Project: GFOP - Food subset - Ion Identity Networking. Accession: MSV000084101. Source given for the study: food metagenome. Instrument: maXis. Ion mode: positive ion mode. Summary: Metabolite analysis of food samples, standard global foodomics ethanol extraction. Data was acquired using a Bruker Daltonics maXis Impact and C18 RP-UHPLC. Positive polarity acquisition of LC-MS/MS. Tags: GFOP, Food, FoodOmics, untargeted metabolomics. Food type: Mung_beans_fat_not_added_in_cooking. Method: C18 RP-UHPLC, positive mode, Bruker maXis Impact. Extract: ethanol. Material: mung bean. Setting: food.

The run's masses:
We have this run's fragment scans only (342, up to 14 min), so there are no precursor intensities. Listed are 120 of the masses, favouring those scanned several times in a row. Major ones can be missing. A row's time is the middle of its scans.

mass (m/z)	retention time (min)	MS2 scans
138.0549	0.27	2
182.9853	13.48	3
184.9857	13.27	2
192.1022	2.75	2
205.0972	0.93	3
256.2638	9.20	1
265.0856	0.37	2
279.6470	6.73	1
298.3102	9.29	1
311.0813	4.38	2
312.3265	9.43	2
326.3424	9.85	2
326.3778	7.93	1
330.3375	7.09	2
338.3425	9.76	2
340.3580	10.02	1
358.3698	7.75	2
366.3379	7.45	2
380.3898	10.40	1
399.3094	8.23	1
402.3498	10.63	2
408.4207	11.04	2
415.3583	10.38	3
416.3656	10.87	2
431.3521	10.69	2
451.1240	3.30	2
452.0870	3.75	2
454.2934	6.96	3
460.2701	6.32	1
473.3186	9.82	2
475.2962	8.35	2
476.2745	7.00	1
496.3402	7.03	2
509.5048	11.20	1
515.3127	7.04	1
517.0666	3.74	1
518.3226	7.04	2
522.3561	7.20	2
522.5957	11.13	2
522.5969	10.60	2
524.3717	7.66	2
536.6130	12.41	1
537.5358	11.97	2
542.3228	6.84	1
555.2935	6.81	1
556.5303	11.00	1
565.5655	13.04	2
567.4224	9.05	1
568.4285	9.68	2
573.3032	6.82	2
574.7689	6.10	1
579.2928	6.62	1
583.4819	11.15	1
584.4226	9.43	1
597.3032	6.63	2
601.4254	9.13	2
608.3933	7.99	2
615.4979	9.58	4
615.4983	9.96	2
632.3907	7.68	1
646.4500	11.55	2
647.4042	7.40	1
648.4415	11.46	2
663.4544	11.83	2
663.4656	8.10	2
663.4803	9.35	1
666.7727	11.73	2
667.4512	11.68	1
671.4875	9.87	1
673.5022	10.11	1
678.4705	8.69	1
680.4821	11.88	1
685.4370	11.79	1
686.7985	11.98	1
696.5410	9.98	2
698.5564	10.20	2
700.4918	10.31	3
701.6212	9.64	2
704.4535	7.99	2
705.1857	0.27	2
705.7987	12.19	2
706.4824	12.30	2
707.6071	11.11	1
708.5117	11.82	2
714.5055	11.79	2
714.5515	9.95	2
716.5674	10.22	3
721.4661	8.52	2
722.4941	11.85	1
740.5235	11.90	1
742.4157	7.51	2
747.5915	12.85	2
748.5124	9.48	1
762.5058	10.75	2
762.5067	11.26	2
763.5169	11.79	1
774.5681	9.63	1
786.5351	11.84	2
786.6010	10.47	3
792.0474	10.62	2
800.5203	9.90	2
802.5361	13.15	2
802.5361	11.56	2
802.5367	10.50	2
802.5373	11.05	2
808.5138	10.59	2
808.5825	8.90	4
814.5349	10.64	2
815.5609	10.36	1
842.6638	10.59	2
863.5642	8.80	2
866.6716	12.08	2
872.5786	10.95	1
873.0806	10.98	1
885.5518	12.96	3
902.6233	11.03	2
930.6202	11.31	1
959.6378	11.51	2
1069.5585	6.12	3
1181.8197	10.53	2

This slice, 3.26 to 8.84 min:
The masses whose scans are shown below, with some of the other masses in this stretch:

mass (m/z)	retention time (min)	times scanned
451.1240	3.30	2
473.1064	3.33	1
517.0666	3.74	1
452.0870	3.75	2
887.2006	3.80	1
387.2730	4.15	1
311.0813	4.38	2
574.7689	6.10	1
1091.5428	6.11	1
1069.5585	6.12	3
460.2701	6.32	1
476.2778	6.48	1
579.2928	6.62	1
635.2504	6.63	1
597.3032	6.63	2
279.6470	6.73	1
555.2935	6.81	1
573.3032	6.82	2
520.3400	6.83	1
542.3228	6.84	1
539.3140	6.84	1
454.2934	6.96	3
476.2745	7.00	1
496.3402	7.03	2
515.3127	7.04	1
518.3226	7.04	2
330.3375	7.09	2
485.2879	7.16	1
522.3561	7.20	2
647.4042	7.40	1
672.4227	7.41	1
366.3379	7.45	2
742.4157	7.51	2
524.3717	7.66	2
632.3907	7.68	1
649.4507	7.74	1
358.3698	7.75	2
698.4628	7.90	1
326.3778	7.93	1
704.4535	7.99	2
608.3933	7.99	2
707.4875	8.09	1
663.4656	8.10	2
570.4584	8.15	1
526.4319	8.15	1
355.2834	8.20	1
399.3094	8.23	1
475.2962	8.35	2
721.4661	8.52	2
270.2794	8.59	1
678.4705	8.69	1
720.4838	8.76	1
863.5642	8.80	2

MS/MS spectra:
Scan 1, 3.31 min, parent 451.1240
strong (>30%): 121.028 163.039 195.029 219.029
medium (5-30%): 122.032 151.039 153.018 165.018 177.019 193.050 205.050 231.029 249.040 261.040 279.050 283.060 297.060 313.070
[M+H]+ of C21H22O11; best candidate, uncertain: 6C-glucosyl-2-hydroxynaringenin, O=C(CC(=O)c1c(O)cc(O)c(C2OC(CO)C(O)C(O)C2O)c1O)c1ccc(O)cc1. (p = 0.56).
Peaks: 121.028 C7H5O2+ | 151.039 C8H7O3+ | 153.018 C7H5O4+ | 163.039 C9H7O3+ | 165.018 C8H5O4+ | 177.019 C9H5O4+ | 193.050 C10H9O4+ | 195.029 C9H7O5+ | 205.050 C11H9O4+ | 219.029 C11H7O5+ | 231.029 C12H7O5+ | 249.040 C12H9O6+ | 261.040 C13H9O6+ | 279.050 C13H11O7+ | 283.060 C16H11O5+ | 297.060 C13H13O8+ | 313.070 C17H13O6+
Ranked candidates for C21H22O11 [M+H]+: 6C-glucosyl-2-hydroxynaringenin, O=C(CC(=O)c1c(O)cc(O)c(C2OC(CO)C(O)C(O)C2O)c1O)c1ccc(O)cc1 (56%) | O=C1CC(O)(c2ccc(O)cc2)Oc2c1c(O)cc(O)c2C1OC(CO)C(O)C(O)C1O (5%) | none of these (39%)

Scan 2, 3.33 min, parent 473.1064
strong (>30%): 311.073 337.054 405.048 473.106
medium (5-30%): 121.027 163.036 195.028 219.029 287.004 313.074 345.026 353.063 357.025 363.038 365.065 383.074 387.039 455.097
Elutes with scan 1, and the two masses fit one molecule, C21H22O11, as [M+H]+ there and [M+Na]+ here. That would make the ion C21H22NaO11+.

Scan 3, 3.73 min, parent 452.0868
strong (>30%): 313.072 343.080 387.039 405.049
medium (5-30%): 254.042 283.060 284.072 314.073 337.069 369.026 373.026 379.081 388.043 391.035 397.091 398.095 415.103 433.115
Formula candidates: C20H23ClN3O3S2+, score 0.17.

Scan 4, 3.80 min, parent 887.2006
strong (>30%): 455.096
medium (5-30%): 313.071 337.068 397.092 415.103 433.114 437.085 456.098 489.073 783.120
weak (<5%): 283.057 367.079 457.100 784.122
Best ion formula, uncertain: C42H40NaO20+. (p = 0.80).
Peaks: 313.071 C17H13O6+ | 337.068 C17H14NaO6+ | 367.079 C18H16NaO7+ | 397.092 C21H17O8+ | 415.103 C21H19O9+ | 433.114 C21H21O10+ | 437.085 C21H18NaO9+ | 489.073 C15H21O18+

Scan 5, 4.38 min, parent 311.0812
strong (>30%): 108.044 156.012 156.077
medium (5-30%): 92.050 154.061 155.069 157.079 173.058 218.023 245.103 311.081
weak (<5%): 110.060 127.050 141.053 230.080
Likely Sulfadimethoxine, COc1cc(NS(=O)(=O)c2ccc(N)cc2)nc(OC)n1 (C12H14N4O4S, [M+H]+). (p = 0.79).
Peaks: 92.050 C6H6N+ from *c1ccc(N)cc1 | 108.044 C6H6NO+ | 154.061 C6H8N3O2+ from *Nc1cc(OC)nc(OC)n1 | 156.012 C6H6NO2S+ from *S(=O)(=O)c1ccc(N)cc1 | 156.077 C6H10N3O2+ from *Nc1cc(OC)nc(OC)n1 | 218.023 C6H8N3O4S+ from *S(=O)(=O)Nc1cc(OC)nc(OC)n1 | 245.103 C12H13N4O2+ (loss of H2O2S) | 311.081 C12H15N4O4S+ (precursor)
Ranked candidates for C12H14N4O4S [M+H]+: Sulfadimethoxine, COc1cc(NS(=O)(=O)c2ccc(N)cc2)nc(OC)n1 (79%) | sulphamoprine, COc1cc(OC)nc(NS(=O)(=O)c2ccc(N)cc2)n1 (9%) | Sulfadoxine, COc1ncnc(NS(=O)(=O)c2ccc(N)cc2)c1OC (5%) | none of these (7%)

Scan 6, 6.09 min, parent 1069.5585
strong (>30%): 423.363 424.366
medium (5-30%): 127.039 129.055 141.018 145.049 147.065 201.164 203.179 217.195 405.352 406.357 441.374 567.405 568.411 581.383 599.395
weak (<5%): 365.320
Likely Soyasaponin bg, CC1=C(O)C(=O)CC(OC2CC(C)(C)CC3C4=CCC5C6(C)CCC(OC7OC(C(=O)O)C(O)C(O)C7OC7OC(CO)C(O)C(O)C7OC7OC(C)C(O)C(O)C7O)C(C)(CO)C6CCC5(C)C4(C)CCC23C)O1 or a close isomer (C54H84O21, [M+H]+). (p = 0.72).
Peaks: 127.039 C6H7O3+ | 129.055 C6H9O3+ | 141.018 C6H5O4+ | 145.049 C6H9O4+ | 147.065 C6H11O4+ | 201.164 C15H21+ | 203.179 C15H23+ | 217.195 C16H25+ | 365.320 C27H41+ | 405.352 C30H45+ | 423.363 C30H47O+ | 441.374 C30H49O2+ | 599.395 C36H55O7+

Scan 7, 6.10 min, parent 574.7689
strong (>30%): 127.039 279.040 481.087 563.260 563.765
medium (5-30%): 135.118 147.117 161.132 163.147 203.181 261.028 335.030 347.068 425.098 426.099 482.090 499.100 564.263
By mass alone: 161.132 C12H17+, 147.117 C11H15+, 127.039 C6H7O3+.

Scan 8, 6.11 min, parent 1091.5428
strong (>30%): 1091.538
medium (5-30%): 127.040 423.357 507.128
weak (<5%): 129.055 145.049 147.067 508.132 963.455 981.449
Appears at about the same time as scan 6, and the two masses fit one molecule, C54H84O21, as [M+H]+ there and [M+Na]+ here. Likely Soyasaponin bg, CC1=C(O)C(=O)CC(OC2CC(C)(C)CC3C4=CCC5C6(C)CCC(OC7OC(C(=O)O)C(O)C(O)C7OC7OC(CO)C(O)C(O)C7OC7OC(C)C(O)C(O)C7O)C(C)(CO)C6CCC5(C)C4(C)CCC23C)O1 or a close isomer (C54H84O21, [M+Na]+). (p = 0.77).
Peaks: 129.055 C6H9O3+ | 145.049 C6H9O4+ | 1091.538 C54H84NaO21+ (precursor)

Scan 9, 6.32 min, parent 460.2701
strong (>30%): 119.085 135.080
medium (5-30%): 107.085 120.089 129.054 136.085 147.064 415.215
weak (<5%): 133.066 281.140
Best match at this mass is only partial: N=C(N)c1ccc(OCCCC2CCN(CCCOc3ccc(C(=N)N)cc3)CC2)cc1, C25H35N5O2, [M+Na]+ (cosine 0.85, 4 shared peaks). By mass alone: 135.080 C9H11O+, 119.085 C9H11+.

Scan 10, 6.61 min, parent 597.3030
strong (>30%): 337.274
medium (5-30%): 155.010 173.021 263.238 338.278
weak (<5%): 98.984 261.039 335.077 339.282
A weak lead: LPI 18:2, C27H49O12P, [M+H]+. (p = 0.67).
Peaks: 155.010 C3H8O5P+ | 173.021 C3H10O6P+ | 261.039 C13H9O6+ | 337.274 C21H37O3+

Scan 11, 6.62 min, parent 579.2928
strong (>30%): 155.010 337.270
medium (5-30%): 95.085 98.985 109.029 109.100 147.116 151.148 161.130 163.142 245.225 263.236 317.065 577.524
Appears at about the same time as scan 10, and together they fit one molecule, C27H49O12P, as [M+H]+ there and [M+H-H2O]+ here. The ion is then C27H48O11P+.
Peaks: 95.085 C7H11+ | 109.029 C6H5O2+ | 151.148 C11H19+ | 155.010 C3H8O5P+ | 263.236 C18H31O+ | 317.065 C16H13O7+

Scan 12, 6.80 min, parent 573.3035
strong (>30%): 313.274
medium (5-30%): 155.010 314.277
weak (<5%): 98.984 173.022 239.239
Probably LPI 16:0, C25H49O12P, as [M+H]+. (p = 0.90).
Peaks: 155.010 C3H8O5P+ | 313.274 C19H37O3+

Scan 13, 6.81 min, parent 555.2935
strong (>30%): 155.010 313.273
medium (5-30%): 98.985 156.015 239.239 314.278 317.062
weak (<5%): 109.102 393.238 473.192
Probably LPI 16:0, C25H49O12P, as [M+H-H2O]+. (p = 0.74).
Peaks: 98.985 H4O4P+ | 155.010 C3H8O5P+ | 313.273 C19H37O3+ | 317.062 C9H18O10P+

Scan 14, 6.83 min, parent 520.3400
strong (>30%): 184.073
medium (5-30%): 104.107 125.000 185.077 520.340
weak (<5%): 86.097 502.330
Fragments are those of a lysophosphatidylcholine. Mass fits LPC 18:2, C26H50NO7P, as [M+H]+.
Peaks: 104.107 C5H14NO+ | 125.000 C2H6O4P+ | 184.073 C5H15NO4P+ | 502.330 C26H49NO6P+ (loss of H2O) | 520.340 C26H51NO7P+ (precursor)

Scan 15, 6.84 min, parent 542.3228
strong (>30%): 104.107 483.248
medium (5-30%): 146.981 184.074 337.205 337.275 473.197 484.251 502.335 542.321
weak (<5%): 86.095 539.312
Comes out with scan 14, and together they fit one molecule, C26H50NO7P, as [M+H]+ there and [M+Na]+ here. Probably LPC 18:2, C26H50NO7P, as [M+Na]+. A better scan would help confirm this. (p = 0.75).
Peaks: 104.107 C5H14NO+ | 337.275 C21H37O3+ | 483.248 C23H41NaO7P+ (loss of C3H9N)

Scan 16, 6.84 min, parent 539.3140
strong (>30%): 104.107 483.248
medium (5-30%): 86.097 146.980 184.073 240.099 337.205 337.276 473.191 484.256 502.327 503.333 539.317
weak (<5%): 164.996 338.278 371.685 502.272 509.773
Best ion formula, uncertain: C29H48O7P+. This ion alone may not settle the call.

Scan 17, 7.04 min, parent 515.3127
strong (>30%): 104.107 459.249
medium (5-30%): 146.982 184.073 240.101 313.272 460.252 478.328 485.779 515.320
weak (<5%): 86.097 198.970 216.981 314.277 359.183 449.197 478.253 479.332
Losses from the precursor: C4H8 to 459.249. By mass alone: 104.107 C5H14NO+.

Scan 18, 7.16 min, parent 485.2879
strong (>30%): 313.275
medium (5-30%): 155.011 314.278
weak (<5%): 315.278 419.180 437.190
Probably LPG 16:0, C22H45O9P, as [M+H]+. (p = 0.89).
Peaks: 155.011 C3H8O5P+ | 313.275 C19H37O3+

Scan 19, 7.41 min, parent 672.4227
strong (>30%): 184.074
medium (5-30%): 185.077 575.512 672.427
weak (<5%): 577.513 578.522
Best ion formula, uncertain: C35H63NO9P+. (p = 0.64).
Peaks: 184.074 C5H15NO4P+ | 672.427 C35H63NO9P+ (precursor)

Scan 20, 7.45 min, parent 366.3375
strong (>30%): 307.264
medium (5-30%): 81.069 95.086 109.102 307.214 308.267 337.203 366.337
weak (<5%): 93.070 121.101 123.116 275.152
Ion C23H44NO2+, likely [M]+ of C23H44NO2; structure open. (p = 0.90).
Peaks: 81.069 C6H9+ | 95.086 C7H11+ | 109.102 C8H13+ | 121.101 C9H13+ | 307.264 C20H35O2+ (loss of C3H9N) | 366.337 C23H44NO2+ (precursor)

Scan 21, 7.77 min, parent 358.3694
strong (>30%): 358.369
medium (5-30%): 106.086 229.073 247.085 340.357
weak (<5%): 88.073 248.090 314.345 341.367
Ion formula C22H48NO2+; adduct and structure open.

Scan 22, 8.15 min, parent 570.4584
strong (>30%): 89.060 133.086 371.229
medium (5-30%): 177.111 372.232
Best ion formula, uncertain: C29H64NO9+. (p = 0.87).
Peaks: 89.060 C4H9O2+ | 133.086 C6H13O3+
Ranked candidates for C29H60O9 [M+NH4]+: CCCCCCCCCCCCCOCCOCCOCCOCCOCCOCCOCCOCCO (7%) | CC(C)CCCCCCCCCCOCCOCCOCCOCCOCCOCCOCCOCCO (4%) | none of these (89%)

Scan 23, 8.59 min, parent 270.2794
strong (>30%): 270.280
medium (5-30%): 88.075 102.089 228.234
Ion C17H36NO+, likely [M+H]+ of C17H35NO; structure open.

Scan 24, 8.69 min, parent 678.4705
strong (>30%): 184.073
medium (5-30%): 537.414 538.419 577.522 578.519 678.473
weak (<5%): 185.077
Best ion formula, uncertain: C35H69NO9P+. (p = 0.72). Likely class: Glycerophospholipids.
Peaks: 184.073 C5H15NO4P+ | 537.414 C32H57O6+ | 678.473 C35H69NO9P+ (precursor)

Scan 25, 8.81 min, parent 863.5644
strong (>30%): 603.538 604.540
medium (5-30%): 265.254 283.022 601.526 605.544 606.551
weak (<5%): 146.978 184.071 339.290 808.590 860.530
Best ion formula, uncertain: C45H84O13P+.

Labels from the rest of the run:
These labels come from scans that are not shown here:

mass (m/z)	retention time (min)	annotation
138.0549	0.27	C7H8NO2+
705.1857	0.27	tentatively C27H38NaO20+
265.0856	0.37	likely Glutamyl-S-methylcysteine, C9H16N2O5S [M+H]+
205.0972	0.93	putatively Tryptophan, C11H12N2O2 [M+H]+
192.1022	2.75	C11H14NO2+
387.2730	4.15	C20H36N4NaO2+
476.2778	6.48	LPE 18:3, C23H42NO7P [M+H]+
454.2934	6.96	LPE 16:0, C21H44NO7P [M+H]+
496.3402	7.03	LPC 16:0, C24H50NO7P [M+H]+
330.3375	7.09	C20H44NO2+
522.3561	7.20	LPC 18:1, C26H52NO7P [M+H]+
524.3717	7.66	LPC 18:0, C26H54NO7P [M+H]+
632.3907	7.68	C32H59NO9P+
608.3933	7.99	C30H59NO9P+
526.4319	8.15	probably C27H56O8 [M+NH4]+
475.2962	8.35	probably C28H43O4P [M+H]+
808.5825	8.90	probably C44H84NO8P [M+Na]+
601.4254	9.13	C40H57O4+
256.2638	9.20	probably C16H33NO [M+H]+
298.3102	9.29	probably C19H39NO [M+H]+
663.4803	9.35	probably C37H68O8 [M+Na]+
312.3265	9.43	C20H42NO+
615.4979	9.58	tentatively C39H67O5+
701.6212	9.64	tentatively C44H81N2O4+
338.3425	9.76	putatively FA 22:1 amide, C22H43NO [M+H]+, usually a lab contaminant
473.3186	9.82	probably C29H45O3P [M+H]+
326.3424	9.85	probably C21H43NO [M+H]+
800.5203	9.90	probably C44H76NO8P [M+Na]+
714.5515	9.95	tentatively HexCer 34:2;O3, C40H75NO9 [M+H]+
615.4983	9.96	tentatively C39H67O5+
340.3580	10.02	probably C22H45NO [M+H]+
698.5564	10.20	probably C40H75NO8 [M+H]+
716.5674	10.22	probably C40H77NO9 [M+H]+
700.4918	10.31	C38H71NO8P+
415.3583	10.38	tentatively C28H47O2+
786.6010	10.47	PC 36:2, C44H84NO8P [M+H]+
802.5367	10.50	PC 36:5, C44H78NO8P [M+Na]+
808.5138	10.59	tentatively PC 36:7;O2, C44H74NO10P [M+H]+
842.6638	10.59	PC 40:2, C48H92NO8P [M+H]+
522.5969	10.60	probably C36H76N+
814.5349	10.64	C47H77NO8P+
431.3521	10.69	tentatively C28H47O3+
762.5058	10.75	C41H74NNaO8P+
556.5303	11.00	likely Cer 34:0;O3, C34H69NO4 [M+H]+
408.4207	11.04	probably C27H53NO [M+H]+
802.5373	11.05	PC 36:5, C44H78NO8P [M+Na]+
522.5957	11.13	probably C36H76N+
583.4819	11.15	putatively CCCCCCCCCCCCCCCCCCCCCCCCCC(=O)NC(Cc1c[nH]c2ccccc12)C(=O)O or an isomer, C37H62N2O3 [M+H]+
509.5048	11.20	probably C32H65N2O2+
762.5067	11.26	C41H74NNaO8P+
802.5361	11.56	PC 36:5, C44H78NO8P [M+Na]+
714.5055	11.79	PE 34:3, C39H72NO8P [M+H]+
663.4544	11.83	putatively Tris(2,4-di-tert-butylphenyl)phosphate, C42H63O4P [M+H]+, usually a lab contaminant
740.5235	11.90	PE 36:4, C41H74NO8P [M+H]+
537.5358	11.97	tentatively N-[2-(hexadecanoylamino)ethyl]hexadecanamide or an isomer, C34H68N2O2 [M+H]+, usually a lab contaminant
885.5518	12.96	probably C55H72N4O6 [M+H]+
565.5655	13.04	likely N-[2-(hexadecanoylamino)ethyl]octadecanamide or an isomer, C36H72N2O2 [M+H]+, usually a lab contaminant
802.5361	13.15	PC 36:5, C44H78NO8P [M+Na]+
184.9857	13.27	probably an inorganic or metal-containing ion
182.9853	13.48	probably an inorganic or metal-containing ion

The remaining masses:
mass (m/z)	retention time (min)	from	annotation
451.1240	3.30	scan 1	tentatively 6C-glucosyl-2-hydroxynaringenin, C21H22O11 [M+H]+
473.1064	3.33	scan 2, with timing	probably [M+Na]+ of the molecule that gives 451.1240 (tentatively 6C-glucosyl-2-hydroxynaringenin)
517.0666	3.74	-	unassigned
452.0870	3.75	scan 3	unassigned
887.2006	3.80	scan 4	tentatively C42H40NaO20+
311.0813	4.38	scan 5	likely Sulfadimethoxine, C12H14N4O4S [M+H]+, often an added standard
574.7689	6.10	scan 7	unassigned
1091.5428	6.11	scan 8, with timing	probably [M+Na]+ of the molecule that gives 1069.5585 (likely Soyasaponin bg or an isomer)
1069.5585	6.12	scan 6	likely Soyasaponin bg or an isomer, C54H84O21 [M+H]+
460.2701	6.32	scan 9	unassigned
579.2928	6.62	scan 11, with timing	probably [M+H-H2O]+ of the molecule that gives 597.3032 (tentatively LPI 18:2)
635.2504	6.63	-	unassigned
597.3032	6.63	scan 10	tentatively LPI 18:2, C27H49O12P [M+H]+
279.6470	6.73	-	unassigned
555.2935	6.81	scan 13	likely LPI 16:0, C25H49O12P [M+H-H2O]+
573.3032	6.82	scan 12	likely LPI 16:0, C25H49O12P [M+H]+
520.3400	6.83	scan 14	LPC 18:2, C26H50NO7P [M+H]+
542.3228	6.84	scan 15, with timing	probably [M+Na]+ of the molecule that gives 520.3400 (LPC 18:2)
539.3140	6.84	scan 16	tentatively C29H48O7P+
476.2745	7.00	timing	probably [M+Na]+ of the molecule that gives 454.2934 (LPE 16:0)
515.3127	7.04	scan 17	unassigned
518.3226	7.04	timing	probably [M+Na]+ of the molecule that gives 496.3402 (LPC 16:0)
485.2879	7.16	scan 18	likely LPG 16:0, C22H45O9P [M+H]+
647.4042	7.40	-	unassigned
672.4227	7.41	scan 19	tentatively C35H63NO9P+
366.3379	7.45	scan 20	probably C23H44NO2 [M]+
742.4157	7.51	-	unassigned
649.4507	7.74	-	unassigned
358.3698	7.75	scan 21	probably C22H48NO2+
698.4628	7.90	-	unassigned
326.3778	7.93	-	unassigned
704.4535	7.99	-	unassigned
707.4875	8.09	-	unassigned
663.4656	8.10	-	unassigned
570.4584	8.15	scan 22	tentatively C29H64NO9+
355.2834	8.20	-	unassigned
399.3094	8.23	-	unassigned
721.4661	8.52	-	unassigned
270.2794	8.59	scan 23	probably C17H35NO [M+H]+
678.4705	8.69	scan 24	tentatively C35H69NO9P+
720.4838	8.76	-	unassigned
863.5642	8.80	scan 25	tentatively C45H84O13P+
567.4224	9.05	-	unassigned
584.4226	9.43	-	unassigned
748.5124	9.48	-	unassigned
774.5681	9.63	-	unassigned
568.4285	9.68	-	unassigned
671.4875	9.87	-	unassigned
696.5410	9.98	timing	probably [M+H-H2O]+ of the molecule that gives 714.5515 (tentatively HexCer 34:2;O3)
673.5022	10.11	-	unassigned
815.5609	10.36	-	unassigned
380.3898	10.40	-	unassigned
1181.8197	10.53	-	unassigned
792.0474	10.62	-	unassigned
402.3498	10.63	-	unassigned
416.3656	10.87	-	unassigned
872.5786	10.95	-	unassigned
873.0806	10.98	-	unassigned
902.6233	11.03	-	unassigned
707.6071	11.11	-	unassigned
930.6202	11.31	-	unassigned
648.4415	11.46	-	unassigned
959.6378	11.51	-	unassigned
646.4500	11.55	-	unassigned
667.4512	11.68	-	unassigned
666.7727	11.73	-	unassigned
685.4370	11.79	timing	probably [M+Na]+ of the molecule that gives 663.4544 (putatively Tris(2,4-di-tert-butylphenyl)phosphate), usually a lab contaminant
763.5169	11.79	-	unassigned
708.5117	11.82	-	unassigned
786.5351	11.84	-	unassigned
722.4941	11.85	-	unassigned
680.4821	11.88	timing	probably [M+NH4]+ of the molecule that gives 663.4544 (putatively Tris(2,4-di-tert-butylphenyl)phosphate), usually a lab contaminant
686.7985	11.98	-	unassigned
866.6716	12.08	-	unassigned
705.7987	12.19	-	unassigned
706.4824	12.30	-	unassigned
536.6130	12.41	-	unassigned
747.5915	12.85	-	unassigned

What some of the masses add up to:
- At 3.30 min, 2 masses probably come from one molecule, tentatively 6C-glucosyl-2-hydroxynaringenin (C21H22O11): 451.1240 [M+H]+ and 473.1064 [M+Na]+.
- At 6.12 min, 2 masses probably come from one molecule, likely Soyasaponin bg or an isomer (C54H84O21): 1069.5585 [M+H]+ and 1091.5428 [M+Na]+.
- At 6.63 min, 2 masses probably come from one molecule, tentatively LPI 18:2 (C27H49O12P): 597.3032 [M+H]+ and 579.2928 [M+H-H2O]+.
- At 6.83 min, 2 masses probably come from one molecule, LPC 18:2 (C26H50NO7P): 520.3400 [M+H]+ and 542.3228 [M+Na]+.
- At 6.96 min, 2 masses probably come from one molecule, LPE 16:0 (C21H44NO7P): 454.2934 [M+H]+ and 476.2745 [M+Na]+.
- At 7.03 min, 2 masses probably come from one molecule, LPC 16:0 (C24H50NO7P): 496.3402 [M+H]+ and 518.3226 [M+Na]+.
- At 9.95 min, 2 masses probably come from one molecule, tentatively HexCer 34:2;O3 (C40H75NO9): 714.5515 [M+H]+ and 696.5410 [M+H-H2O]+.
- At 11.83 min, 3 masses probably come from one molecule, putatively Tris(2,4-di-tert-butylphenyl)phosphate (C42H63O4P), usually a lab contaminant: 663.4544 [M+H]+, 685.4370 [M+Na]+ and 680.4821 [M+NH4]+.